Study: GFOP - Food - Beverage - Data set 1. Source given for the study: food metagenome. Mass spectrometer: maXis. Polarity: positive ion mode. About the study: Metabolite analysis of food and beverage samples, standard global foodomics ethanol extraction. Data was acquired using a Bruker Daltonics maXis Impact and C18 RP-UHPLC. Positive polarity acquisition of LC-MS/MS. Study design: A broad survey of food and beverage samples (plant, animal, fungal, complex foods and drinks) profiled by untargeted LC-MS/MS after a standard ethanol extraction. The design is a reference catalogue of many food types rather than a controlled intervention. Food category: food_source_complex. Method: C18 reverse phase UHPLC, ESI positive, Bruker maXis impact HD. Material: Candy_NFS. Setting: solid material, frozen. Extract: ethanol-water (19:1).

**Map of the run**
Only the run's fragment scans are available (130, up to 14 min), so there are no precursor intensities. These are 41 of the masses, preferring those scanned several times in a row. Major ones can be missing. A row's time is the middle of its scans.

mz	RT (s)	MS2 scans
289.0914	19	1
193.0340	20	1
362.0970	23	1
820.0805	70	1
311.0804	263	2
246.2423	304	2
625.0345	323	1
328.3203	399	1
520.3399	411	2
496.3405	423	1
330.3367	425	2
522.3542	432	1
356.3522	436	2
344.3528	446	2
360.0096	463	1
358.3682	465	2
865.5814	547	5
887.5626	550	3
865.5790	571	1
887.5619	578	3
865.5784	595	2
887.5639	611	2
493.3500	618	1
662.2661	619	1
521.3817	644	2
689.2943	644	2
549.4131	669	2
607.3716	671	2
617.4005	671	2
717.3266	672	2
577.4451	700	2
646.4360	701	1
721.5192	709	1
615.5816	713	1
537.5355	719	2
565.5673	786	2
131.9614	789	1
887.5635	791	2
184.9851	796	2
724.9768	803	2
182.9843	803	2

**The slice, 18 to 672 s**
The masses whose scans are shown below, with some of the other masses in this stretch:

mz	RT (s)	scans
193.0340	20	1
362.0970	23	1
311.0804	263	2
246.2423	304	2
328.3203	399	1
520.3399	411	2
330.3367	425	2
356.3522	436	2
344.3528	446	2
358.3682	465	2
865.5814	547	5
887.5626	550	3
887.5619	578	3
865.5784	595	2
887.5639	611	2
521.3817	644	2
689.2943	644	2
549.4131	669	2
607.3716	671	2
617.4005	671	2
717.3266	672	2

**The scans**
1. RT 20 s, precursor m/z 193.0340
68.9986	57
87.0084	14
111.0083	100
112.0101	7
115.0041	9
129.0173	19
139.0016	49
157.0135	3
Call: Level 2: Citric acid | C6H8O7 | [M+H]+ | C(C(=O)O)C(O)(CC(=O)O)C(=O)O. Class: Carboxylic acids and derivatives.
Fragment ions:
- m/z 129.0173 C5H5O4+ loss of CH2O2 + H2O
- m/z 111.0083 C5H3O3+
- m/z 87.0084 C3H3O3+

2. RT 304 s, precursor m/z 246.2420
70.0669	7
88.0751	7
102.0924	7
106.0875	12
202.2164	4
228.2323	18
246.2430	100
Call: The ion is C14H32NO2+.
Chance of each structure:
- 2-[decyl(2-hydroxyethyl)amino]ethanol, CCCCCCCCCCN(CCO)CCO as [M+H]+ 0.43
- Myristic acid, CCCCCCCCCCCCCC(=O)O as [M+NH4]+ 0.12
- none of these 0.45
Fragment ions:
- m/z 246.2430 C14H32NO2+ (precursor)
- m/z 228.2323 C14H30NO+ loss of H2O
- m/z 202.2164 C12H28NO+ loss of C2H4O
- m/z 88.0751 C4H10NO+

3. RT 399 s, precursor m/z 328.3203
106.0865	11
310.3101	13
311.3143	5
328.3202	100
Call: The ion is C20H42NO2+.
Chance of each structure for C20H41NO2 [M+H]+:
- N,N-Dimethylsphingosine, CCCCCCCCCCCCCC=CC(O)C(CO)N(C)C 0.23
- NAE 18:0, CCCCCCCCCCCCCCCCCC(=O)NCCO 0.05
- none of these 0.72
Fragment ions:
- m/z 328.3202 C20H42NO2+ (precursor)
- m/z 310.3101 C20H40NO+ loss of H2O
- m/z 106.0865 C4H12NO2+

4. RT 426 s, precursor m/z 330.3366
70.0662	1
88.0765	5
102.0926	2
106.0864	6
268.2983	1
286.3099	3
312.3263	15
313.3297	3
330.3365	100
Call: The ion is C20H44NO2+. Likely class: Fatty Acyls.
Fragment ions:
- m/z 330.3365 C20H44NO2+ (precursor)
- m/z 312.3263 C20H42NO+ loss of H2O
- m/z 286.3099 C18H40NO+ loss of C2H4O
- m/z 268.2983 C18H38N+ loss of C2H6O2

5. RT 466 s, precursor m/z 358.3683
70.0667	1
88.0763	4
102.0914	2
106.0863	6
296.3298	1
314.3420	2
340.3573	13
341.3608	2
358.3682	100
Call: The ion is C22H48NO2+.
Fragment ions:
- m/z 358.3682 C22H48NO2+ (precursor)
- m/z 340.3573 C22H46NO+ loss of H2O
- m/z 314.3420 C20H44NO+ loss of C2H4O
- m/z 296.3298 C20H42N+ loss of C2H6O2

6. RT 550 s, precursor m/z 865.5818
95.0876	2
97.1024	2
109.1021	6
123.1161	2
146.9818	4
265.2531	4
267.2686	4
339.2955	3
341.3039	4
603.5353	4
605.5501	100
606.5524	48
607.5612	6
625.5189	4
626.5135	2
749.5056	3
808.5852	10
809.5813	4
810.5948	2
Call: C45H86O13P+; most likely C45H85O13P as [M+H]+. No structure assigned. Likely class: Glycerophospholipids.
Fragment ions:
- m/z 605.5501 C39H73O4+
- m/z 603.5353 C39H71O4+
- m/z 267.2686 C18H35O+
- m/z 265.2531 C18H33O+
- m/z 109.1021 C8H13+

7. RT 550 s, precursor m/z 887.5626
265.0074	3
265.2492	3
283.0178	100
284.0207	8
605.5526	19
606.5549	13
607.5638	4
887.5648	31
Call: Appears at about the same time as scan 6, and together they fit one molecule, C45H85O13P, as [M+H]+ there and [M+Na]+ here. That would make the ion C45H85NaO13P+.
Fragment ions:
- m/z 887.5648 C45H85NaO13P+ (precursor)
- m/z 605.5526 C39H73O4+
- m/z 283.0178 C6H13NaO9P+

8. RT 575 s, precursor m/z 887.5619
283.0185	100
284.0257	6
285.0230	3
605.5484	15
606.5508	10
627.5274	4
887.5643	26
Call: C45H85NaO13P+; most likely C45H85O13P as [M+Na]+. No structure assigned.
Fragment ions:
- m/z 887.5643 C45H85NaO13P+ (precursor)
- m/z 283.0185 C6H13NaO9P+

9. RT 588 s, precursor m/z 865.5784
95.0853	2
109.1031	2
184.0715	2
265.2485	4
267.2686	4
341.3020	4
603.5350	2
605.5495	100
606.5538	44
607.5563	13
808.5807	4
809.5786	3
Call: C45H86O13P+; most likely C45H85O13P as [M+H]+. No structure assigned. Likely class: Glycerophospholipids.
Fragment ions:
- m/z 605.5495 C39H73O4+
- m/z 267.2686 C18H35O+

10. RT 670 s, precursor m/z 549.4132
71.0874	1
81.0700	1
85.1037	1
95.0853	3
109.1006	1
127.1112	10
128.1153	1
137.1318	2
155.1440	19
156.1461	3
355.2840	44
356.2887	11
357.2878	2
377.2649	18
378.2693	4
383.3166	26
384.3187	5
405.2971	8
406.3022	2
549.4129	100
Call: C31H58NaO6+; most likely C31H58O6 as [M+Na]+. No structure assigned.
Fragment ions:
- m/z 549.4129 C31H58NaO6+ (precursor)
- m/z 405.2971 C23H42NaO4+
- m/z 383.3166 C23H43O4+
- m/z 377.2649 C21H38NaO4+
- m/z 355.2840 C21H39O4+
- m/z 137.1318 C10H17+
- m/z 127.1112 C8H15O+
- m/z 95.0853 C7H11+

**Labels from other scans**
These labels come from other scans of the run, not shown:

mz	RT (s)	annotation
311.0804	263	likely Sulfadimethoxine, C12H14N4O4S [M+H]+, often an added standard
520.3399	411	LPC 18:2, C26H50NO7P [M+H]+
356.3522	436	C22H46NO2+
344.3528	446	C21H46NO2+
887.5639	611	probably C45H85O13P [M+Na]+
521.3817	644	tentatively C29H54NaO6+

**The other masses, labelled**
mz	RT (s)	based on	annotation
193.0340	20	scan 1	putatively Citric acid, C6H8O7 [M+H]+
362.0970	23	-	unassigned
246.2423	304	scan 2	C14H32NO2+
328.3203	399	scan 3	C20H42NO2+
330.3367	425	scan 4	C20H44NO2+
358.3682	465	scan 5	C22H48NO2+
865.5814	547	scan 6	probably C45H85O13P [M+H]+
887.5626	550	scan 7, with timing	probably [M+Na]+ of the molecule that gives 865.5814 (C45H85O13P)
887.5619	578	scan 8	probably C45H85O13P [M+Na]+
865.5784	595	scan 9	probably C45H85O13P [M+H]+
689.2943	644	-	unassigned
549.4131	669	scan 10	probably C31H58O6 [M+Na]+
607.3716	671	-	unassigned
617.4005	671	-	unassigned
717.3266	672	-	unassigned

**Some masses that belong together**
- At 547 s, 2 masses probably come from one molecule, C45H85O13P: 865.5814 [M+H]+ and 887.5626 [M+Na]+.